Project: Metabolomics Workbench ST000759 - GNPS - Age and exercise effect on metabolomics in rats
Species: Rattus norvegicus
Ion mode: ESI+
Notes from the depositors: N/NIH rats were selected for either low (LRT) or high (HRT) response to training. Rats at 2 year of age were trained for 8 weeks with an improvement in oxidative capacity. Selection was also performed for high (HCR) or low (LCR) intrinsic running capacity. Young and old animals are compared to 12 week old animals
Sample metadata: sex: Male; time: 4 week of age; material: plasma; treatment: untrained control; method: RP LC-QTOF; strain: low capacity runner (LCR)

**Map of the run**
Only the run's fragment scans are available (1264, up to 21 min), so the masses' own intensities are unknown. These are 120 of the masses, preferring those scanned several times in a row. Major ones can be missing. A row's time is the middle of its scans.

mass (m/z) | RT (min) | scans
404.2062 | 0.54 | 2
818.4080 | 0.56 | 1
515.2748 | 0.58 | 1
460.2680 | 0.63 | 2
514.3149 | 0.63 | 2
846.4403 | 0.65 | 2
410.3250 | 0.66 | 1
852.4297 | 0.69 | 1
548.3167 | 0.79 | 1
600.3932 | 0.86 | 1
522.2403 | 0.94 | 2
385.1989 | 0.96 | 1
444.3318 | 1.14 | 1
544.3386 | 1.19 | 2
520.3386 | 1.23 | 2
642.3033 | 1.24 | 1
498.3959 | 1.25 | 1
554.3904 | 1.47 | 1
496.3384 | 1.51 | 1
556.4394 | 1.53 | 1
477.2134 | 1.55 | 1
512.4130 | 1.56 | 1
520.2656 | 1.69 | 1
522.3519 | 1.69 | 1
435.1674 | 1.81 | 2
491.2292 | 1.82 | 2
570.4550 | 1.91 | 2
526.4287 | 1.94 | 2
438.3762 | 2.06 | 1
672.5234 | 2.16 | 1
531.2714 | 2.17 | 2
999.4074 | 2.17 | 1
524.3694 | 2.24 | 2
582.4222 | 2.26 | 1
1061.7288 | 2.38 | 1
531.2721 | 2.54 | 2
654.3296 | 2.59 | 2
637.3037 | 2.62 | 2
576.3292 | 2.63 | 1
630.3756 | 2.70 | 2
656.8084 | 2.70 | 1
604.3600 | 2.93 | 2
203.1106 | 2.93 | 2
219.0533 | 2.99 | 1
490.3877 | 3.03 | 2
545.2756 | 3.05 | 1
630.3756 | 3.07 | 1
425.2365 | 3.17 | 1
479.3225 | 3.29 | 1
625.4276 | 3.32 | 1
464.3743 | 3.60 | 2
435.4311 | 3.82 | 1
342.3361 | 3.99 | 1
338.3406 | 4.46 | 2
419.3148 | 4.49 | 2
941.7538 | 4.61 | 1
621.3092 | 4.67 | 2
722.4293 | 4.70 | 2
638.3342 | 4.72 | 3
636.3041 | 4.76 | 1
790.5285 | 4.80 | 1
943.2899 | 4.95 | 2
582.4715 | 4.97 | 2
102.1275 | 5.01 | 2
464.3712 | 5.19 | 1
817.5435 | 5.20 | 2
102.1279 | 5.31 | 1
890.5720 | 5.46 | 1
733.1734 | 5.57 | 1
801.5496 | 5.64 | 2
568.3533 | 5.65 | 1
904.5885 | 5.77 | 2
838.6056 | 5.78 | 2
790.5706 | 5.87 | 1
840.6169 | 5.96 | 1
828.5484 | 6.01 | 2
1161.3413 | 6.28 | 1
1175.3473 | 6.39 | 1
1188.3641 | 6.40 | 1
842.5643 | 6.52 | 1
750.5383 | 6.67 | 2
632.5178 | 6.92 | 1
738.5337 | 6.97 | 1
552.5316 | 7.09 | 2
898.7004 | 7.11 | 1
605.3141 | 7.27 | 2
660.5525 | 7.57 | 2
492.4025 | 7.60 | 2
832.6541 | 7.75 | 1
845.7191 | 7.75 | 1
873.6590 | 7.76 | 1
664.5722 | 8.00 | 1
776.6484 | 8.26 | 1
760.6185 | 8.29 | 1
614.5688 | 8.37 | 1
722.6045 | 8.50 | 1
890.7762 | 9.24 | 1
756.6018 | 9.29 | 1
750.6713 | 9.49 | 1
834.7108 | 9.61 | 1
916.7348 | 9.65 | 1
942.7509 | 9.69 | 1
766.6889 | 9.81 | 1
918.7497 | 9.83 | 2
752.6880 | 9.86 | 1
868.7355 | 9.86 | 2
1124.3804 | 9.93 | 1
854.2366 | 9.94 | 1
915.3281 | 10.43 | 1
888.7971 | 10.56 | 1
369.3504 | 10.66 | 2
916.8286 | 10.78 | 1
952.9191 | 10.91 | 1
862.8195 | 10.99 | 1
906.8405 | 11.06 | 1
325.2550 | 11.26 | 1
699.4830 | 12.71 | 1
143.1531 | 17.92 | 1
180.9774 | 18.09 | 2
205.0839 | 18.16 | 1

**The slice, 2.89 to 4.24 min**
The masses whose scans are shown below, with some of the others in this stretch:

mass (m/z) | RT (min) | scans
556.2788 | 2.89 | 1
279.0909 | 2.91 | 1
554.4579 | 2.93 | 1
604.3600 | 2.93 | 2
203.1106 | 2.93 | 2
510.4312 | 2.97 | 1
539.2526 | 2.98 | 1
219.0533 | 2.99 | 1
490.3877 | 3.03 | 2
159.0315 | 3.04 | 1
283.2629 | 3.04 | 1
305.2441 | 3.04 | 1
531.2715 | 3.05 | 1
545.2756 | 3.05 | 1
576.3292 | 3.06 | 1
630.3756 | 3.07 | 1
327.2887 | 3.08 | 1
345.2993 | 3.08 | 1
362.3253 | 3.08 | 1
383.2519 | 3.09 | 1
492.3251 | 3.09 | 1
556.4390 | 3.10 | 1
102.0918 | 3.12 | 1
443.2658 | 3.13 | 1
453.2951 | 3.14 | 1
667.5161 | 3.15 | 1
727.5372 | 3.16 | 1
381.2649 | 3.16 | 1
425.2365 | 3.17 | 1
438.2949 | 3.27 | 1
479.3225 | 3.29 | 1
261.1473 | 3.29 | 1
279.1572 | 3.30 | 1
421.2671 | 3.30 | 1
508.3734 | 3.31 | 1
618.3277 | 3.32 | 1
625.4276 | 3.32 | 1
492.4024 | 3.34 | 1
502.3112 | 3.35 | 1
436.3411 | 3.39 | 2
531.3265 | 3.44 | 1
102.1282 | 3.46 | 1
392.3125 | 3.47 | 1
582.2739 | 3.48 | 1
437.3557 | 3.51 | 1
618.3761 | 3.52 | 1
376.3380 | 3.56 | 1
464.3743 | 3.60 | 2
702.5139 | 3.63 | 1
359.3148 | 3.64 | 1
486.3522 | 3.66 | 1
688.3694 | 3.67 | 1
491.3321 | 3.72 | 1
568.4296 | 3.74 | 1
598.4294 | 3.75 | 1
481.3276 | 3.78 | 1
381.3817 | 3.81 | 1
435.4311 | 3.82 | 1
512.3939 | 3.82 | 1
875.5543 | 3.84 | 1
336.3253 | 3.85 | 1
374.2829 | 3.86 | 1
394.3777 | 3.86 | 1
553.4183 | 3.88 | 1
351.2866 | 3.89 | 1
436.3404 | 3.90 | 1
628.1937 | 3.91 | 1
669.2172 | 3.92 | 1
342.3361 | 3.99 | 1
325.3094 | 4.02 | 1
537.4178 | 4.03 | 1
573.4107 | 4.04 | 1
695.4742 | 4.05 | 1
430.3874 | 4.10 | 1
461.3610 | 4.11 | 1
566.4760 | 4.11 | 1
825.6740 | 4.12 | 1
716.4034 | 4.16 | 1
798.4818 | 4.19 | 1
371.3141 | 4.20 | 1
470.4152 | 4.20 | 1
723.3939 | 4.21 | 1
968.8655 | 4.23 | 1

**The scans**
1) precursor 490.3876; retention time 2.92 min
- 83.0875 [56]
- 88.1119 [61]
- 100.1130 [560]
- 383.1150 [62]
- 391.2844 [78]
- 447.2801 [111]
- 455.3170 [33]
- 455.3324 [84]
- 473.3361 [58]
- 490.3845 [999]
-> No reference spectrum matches. Formula candidates: C30H52NO4+, score 0.44. Fragments with one fitting formula: 100.1130 C6H14N+, 88.1119 C5H14N+.

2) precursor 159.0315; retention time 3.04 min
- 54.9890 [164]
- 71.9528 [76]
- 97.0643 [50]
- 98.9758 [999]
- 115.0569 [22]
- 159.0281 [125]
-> Likely inorganic or metal-containing ion. Estimated probability 0.80.

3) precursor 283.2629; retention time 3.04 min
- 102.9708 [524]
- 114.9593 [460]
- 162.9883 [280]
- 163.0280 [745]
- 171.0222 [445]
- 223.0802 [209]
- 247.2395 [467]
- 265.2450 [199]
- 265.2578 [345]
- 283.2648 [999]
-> Best ion formula, uncertain: C18H35O2+.

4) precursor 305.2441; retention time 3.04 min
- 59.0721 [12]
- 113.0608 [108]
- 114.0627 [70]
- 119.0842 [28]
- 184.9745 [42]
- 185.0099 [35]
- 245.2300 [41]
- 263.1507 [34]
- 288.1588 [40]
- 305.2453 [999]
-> Best ion formula, uncertain: C18H34NaO2+. Another ion of the same compound would help confirm this.

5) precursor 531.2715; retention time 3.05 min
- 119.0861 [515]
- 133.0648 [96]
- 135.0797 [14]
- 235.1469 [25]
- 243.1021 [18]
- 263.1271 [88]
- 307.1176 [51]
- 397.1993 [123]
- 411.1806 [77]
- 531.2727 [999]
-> Best ion formula, uncertain: C33H39O6+. Another ion of the same compound would help confirm this. Estimated probability 0.74.
Annotated peaks:
- m/z 531.2727 precursor
- m/z 411.1806 C24H27O6+
- m/z 397.1993 C24H29O5+
- m/z 307.1176 C16H19O6+
- m/z 263.1271 C15H19O4+
- m/z 235.1469 C18H19+
- m/z 133.0648 C9H9O+
- m/z 119.0861 C9H11+

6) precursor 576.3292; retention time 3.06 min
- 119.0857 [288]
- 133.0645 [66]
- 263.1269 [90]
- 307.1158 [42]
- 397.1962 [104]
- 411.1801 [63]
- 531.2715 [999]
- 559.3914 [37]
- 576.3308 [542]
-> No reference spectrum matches. No confident formula. Mass differences fit C2H7N to 531.2715. Fragments with one fitting formula: 119.0857 C9H11+.

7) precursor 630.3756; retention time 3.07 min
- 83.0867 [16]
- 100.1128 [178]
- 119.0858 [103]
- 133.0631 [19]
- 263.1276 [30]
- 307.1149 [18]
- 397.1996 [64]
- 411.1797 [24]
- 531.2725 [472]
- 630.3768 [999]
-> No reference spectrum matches. No confident formula. Fragments with one fitting formula: 119.0858 C9H11+, 100.1128 C6H14N+.

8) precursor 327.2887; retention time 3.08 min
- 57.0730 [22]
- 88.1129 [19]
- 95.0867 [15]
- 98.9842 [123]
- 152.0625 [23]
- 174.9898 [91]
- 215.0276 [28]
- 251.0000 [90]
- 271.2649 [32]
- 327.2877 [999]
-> Ion formula C20H39O3+; adduct and structure open. Another ion of the same compound would help confirm this.

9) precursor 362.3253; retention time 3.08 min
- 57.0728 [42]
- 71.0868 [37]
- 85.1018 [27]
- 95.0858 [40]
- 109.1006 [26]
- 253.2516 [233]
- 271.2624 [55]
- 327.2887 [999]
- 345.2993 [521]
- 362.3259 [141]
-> Likely the lipid MG 17:0 (C20H40O4, [M+NH4]+). Estimated probability 0.83.
Annotated peaks:
- m/z 362.3259 precursor
- m/z 345.2993 C20H41O4+
- m/z 327.2887 C20H39O3+
- m/z 271.2624 C17H35O2+
- m/z 253.2516 C17H33O+

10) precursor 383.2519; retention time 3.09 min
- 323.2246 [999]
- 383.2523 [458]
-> Comes out with scan 9, and the two masses fit one molecule, C20H40O4, as [M+NH4]+ there and [M+K]+ here. So this ion is probably C20H40KO4+.

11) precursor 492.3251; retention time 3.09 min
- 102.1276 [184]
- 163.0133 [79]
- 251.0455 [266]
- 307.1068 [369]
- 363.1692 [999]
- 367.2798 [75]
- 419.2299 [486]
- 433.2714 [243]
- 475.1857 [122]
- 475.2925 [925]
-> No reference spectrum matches. No confident formula. Fragments with one fitting formula: 102.1276 C6H16N+.

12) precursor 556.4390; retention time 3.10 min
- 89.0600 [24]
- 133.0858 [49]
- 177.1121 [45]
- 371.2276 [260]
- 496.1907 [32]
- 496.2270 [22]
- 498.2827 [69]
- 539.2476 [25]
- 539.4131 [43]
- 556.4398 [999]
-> Likely formula C28H58O9 ([M+NH4]+, ion C28H62NO9+). A better scan would help confirm this. Estimated probability 0.83.
Annotated peaks:
- m/z 556.4398 precursor
- m/z 539.4131 C28H59O9+
- m/z 371.2276 C16H35O9+
- m/z 177.1121 C8H17O4+
- m/z 133.0858 C6H13O3+
- m/z 89.0600 C4H9O2+
Possible structures for C28H58O9 [M+NH4]+ (probability):
- Octaethylene glycol monododecyl ether, CCCCCCCCCCCCOCCOCCOCCOCCOCCOCCOCCOCCO (0.38)
- other (0.62)

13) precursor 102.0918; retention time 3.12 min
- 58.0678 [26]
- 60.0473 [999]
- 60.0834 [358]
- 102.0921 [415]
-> Best ion formula, uncertain: C5H12NO+.

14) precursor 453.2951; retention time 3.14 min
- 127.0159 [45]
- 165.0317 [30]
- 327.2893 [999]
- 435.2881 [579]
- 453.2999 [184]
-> Likely formula C22H45O7P ([M+H]+, ion C22H46O7P+). Estimated probability 0.84.
Annotated peaks:
- m/z 453.2999 precursor
- m/z 435.2881 C22H44O6P+
- m/z 327.2893 C20H39O3+
- m/z 127.0159 C2H8O4P+
Possible structures for C22H45O7P [M+H]+ (probability):
- CCCCCCCCCCCCCCCCC(=O)OCC(O)COP(=O)(OC)OC (in silico) (0.15)
- other (0.85)

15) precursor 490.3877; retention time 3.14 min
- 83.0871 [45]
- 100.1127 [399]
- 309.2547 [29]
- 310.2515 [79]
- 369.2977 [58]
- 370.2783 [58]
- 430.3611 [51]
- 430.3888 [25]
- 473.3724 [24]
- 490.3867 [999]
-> Best ion formula, uncertain: C30H52NO4+. Estimated probability 0.54.
Annotated peaks:
- m/z 490.3867 precursor
- m/z 369.2977 C22H41O4+
- m/z 100.1127 C6H14N+

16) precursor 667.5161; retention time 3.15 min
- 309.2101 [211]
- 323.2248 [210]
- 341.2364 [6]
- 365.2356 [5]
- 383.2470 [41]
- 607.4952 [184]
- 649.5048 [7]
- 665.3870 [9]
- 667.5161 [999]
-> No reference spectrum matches. Formula candidates: C36H77O6P2+, score 0.57; C38H72N2O5P+, score 0.15. If right, neutral C36H76O6P2, [M+H]+. Assuming C36H77O6P2+: fragment formulas: 607.4952 C34H73O4P2+, 383.2470 C18H41O4P2+. Mass differences fit C2H4O2 to 607.4952.

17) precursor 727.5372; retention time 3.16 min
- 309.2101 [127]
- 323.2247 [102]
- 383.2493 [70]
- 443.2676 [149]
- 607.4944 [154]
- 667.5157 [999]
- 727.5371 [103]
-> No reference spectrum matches. Formula candidates: C40H76N2O7P+, score 0.19; C38H81O8P2+, score 0.15. Mass differences fit C2H4O2 to 667.5157.

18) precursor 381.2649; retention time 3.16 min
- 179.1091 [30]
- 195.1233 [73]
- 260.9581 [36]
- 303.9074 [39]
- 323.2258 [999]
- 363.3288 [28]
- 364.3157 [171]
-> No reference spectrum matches. Formula candidates: C19H41O5S+, score 0.40.

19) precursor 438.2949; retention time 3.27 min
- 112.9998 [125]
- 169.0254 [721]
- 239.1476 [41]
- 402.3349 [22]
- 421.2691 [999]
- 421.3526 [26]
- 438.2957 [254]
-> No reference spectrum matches. Formula candidates: C21H45NO6P+, score 0.76. Assuming C21H45NO6P+: peaks explained: 421.2691 C21H42O6P+, 169.0254 C4H10O5P+, 112.9998 CH6O4P+. Mass differences fit NH3 to 421.2691.

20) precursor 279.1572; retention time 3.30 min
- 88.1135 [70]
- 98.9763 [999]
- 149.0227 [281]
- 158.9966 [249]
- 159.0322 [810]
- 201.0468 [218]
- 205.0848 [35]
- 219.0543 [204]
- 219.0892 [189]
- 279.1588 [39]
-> Best ion formula, uncertain: C16H23O4+. Possibly formed in the source. Much of the strong signal is not assigned to this ion.

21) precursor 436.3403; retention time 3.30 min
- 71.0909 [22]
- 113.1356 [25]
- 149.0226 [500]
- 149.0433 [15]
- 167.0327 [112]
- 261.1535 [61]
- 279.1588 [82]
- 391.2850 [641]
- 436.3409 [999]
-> Likely formula C26H42O4 ([M+NH4]+, ion C26H46NO4+). Estimated probability 0.94.
Annotated peaks:
- m/z 436.3409 precursor
- m/z 391.2850 C24H39O4+
- m/z 279.1588 C16H23O4+
- m/z 167.0327 C8H7O4+
- m/z 149.0226 C8H5O3+

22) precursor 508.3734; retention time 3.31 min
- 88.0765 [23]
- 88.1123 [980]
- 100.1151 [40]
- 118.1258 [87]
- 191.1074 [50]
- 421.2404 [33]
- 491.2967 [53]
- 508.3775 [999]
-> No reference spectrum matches. Formula candidates: C26H55NO6P+, score 0.35. Fragments with one fitting formula: 88.1123 C5H14N+.

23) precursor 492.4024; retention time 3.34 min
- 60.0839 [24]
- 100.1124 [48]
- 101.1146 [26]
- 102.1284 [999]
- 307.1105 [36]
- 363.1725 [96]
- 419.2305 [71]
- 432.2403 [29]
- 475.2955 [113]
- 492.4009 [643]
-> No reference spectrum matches. Formula candidates: C30H54NO4+, score 0.19. Fragments with one fitting formula: 102.1284 C6H16N+.

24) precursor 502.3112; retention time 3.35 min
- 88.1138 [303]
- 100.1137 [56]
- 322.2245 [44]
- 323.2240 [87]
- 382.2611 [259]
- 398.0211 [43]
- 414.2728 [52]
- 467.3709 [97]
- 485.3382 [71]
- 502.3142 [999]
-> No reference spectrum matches. No confident formula.

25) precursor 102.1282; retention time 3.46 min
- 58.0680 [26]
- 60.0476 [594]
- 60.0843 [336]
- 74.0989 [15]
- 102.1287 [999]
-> Best ion formula, uncertain: C6H16N+.

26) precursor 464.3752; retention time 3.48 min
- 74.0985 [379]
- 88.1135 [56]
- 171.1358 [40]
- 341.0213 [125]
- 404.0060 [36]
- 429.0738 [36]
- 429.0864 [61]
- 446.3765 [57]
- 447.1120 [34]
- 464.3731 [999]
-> Likely siloxane background ion. A better scan would help confirm this. Estimated probability 0.85.

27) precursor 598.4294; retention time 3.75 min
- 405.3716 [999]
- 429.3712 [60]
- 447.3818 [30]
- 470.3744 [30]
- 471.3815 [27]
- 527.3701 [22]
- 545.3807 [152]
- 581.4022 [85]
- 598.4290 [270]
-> Likely formula C33H56O8 ([M+NH4]+, ion C33H60NO8+). Estimated probability 0.95.
Annotated peaks:
- m/z 598.4290 precursor
- m/z 581.4022 C33H57O8+
- m/z 545.3807 C33H53O6+
- m/z 429.3712 C29H49O2+
- m/z 405.3716 C27H49O2+
Possible structures for C33H56O8 [M+NH4]+ (probability):
- CCCCCCCCCCCCCCCCCCCCCc1cc(O)cc(OC2OC(C(=O)O)C(O)C(O)C2O)c1 (in silico) (0.21)
- other (0.79)

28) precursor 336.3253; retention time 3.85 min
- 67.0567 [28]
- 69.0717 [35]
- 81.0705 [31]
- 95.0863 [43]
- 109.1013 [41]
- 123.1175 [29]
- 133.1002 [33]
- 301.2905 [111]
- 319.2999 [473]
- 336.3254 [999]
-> Ion formula C22H42NO+; adduct and structure open. Estimated probability 0.99.
Annotated peaks:
- m/z 336.3254 precursor
- m/z 319.2999 C22H39O+
- m/z 301.2905 C22H37+
- m/z 133.1002 C10H13+
- m/z 123.1175 C9H15+
- m/z 109.1013 C8H13+
- m/z 95.0863 C7H11+
- m/z 81.0705 C6H9+

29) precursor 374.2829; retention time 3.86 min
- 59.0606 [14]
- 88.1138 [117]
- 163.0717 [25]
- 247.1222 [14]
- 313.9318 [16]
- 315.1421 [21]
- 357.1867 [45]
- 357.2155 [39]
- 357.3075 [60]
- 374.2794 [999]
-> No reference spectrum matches. No confident formula. Fragments with one fitting formula: 59.0606 C2H7N2+.

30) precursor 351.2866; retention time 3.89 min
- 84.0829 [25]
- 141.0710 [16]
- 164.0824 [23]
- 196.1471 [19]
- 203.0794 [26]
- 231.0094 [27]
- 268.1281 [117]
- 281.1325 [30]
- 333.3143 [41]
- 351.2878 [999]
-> Best ion formula, uncertain: C20H40NaO3+. Another ion of the same compound would help confirm this.

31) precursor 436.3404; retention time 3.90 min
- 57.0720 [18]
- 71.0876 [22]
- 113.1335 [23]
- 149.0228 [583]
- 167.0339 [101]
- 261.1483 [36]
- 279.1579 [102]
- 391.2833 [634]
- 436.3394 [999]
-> Likely formula C26H42O4 ([M+NH4]+, ion C26H46NO4+). Estimated probability 0.94.
Annotated peaks:
- m/z 436.3394 precursor
- m/z 391.2833 C24H39O4+
- m/z 279.1579 C16H23O4+
- m/z 167.0339 C8H7O4+
- m/z 149.0228 C8H5O3+

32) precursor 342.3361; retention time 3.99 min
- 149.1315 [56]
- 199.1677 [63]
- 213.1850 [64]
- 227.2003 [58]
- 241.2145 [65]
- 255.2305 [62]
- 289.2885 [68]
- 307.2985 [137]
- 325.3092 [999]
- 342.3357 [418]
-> Ion formula C21H44NO2+; adduct and structure open. Estimated probability 0.96.
Annotated peaks:
- m/z 342.3357 precursor
- m/z 325.3092 C21H41O2+
- m/z 307.2985 C21H39O+
- m/z 289.2885 C21H37+
- m/z 255.2305 C16H31O2+
- m/z 241.2145 C15H29O2+
- m/z 227.2003 C14H27O2+
- m/z 213.1850 C13H25O2+
- m/z 149.1315 C11H17+
Possible structures for C21H40O2 [M+NH4]+ (probability):
- 10-[(1R,2S)-2-octylcyclopropyl]decanoic acid, CCCCCCCCC1CC1CCCCCCCCCC(=O)O (0.11)
- CCCCCCC1CC1CCCCCCCCCCCC(=O)O (in silico) (0.03)
- other (0.86)

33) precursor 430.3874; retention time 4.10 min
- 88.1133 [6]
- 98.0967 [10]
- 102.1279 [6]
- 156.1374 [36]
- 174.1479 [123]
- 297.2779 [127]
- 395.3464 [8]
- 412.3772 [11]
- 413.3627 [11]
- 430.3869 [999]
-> Likely formula C25H51NO4 ([M+H]+, ion C25H52NO4+). Estimated probability 0.98.
Annotated peaks:
- m/z 430.3869 precursor
- m/z 413.3627 C25H49O4+
- m/z 412.3772 C25H50NO3+
- m/z 297.2779 C19H37O2+
- m/z 174.1479 C9H20NO2+
- m/z 156.1374 C9H18NO+
- m/z 102.1279 C6H16N+
- m/z 98.0967 C6H12N+
Possible structures for C25H51NO4 [M+H]+ (probability):
- CCCCCCCCCCCCCCCC(=O)OC(C)CN(CC(C)O)CC(C)O (in silico) (0.17)
- other (0.83)

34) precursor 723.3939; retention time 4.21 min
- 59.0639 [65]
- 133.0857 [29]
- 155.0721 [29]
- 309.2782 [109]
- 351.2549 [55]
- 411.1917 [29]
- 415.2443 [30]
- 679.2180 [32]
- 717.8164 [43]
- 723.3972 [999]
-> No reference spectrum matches. No confident formula.

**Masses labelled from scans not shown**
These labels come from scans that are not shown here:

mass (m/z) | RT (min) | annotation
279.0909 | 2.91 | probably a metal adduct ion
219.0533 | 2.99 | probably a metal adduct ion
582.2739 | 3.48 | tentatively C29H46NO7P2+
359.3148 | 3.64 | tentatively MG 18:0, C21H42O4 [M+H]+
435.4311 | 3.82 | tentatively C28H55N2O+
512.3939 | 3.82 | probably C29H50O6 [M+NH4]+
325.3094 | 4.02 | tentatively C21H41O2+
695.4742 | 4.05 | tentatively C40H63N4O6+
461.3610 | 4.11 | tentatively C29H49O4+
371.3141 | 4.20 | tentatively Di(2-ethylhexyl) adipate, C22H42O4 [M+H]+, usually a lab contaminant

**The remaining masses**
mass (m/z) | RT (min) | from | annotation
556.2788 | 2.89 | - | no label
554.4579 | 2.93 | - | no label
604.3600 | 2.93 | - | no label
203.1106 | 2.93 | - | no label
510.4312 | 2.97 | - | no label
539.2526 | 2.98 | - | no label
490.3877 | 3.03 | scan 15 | tentatively C30H52NO4+
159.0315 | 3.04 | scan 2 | probably an inorganic or metal-containing ion
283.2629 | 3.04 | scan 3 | tentatively C18H35O2+
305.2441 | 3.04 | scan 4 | tentatively C18H34NaO2+
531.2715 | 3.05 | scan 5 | tentatively C33H39O6+
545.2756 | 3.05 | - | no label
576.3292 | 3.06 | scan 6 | no label
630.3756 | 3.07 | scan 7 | no label
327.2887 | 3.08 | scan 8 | probably C20H39O3+
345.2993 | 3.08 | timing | probably [M+H]+ of the molecule that gives 362.3253 (likely MG 17:0)
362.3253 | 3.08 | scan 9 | likely MG 17:0, C20H40O4 [M+NH4]+
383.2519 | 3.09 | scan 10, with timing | probably [M+K]+ of the molecule that gives 362.3253 (likely MG 17:0)
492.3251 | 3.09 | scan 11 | no label
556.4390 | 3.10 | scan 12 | probably C28H58O9 [M+NH4]+
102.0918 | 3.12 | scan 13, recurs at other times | tentatively C5H12NO+ (perhaps background, or a peak's tail)
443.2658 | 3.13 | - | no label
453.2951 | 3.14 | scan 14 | probably C22H45O7P [M+H]+
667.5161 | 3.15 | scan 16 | no label
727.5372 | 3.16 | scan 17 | no label
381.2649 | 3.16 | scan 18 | no label
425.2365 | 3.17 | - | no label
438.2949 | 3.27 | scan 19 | no label
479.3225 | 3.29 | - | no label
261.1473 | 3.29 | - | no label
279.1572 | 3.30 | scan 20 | tentatively C16H23O4+ (the spectrum may be mixed)
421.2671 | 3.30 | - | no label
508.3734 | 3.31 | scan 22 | no label
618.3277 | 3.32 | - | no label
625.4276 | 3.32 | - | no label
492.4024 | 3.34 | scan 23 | no label
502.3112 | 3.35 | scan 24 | no label
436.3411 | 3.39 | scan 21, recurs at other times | probably C26H42O4 [M+NH4]+ (perhaps background, or a peak's tail)
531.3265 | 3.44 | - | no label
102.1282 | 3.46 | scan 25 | tentatively C6H16N+
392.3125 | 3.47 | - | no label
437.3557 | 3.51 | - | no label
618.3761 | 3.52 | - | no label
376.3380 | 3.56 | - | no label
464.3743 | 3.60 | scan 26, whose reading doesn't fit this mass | no label
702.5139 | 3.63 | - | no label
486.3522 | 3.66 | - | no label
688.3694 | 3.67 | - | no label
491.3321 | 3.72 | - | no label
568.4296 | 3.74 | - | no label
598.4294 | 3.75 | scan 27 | probably C33H56O8 [M+NH4]+
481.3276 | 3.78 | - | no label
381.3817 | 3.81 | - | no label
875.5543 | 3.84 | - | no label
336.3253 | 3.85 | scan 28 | C22H42NO+
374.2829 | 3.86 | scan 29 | no label
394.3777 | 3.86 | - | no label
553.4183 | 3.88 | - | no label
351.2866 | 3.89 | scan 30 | tentatively C20H40NaO3+
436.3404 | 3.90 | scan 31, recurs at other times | probably C26H42O4 [M+NH4]+ (perhaps background, or a peak's tail)
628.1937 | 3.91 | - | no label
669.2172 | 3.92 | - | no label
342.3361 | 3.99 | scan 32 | C21H44NO2+
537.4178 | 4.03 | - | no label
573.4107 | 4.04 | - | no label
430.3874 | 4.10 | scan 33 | probably C25H51NO4 [M+H]+
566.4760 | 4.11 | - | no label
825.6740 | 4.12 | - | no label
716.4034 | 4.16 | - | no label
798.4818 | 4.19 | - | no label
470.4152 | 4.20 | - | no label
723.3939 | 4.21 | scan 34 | no label
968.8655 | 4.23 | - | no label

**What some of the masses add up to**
- At 3.08 min, 3 masses probably come from one molecule, likely MG 17:0 (C20H40O4): 362.3253 [M+NH4]+, 345.2993 [M+H]+ and 383.2519 [M+K]+.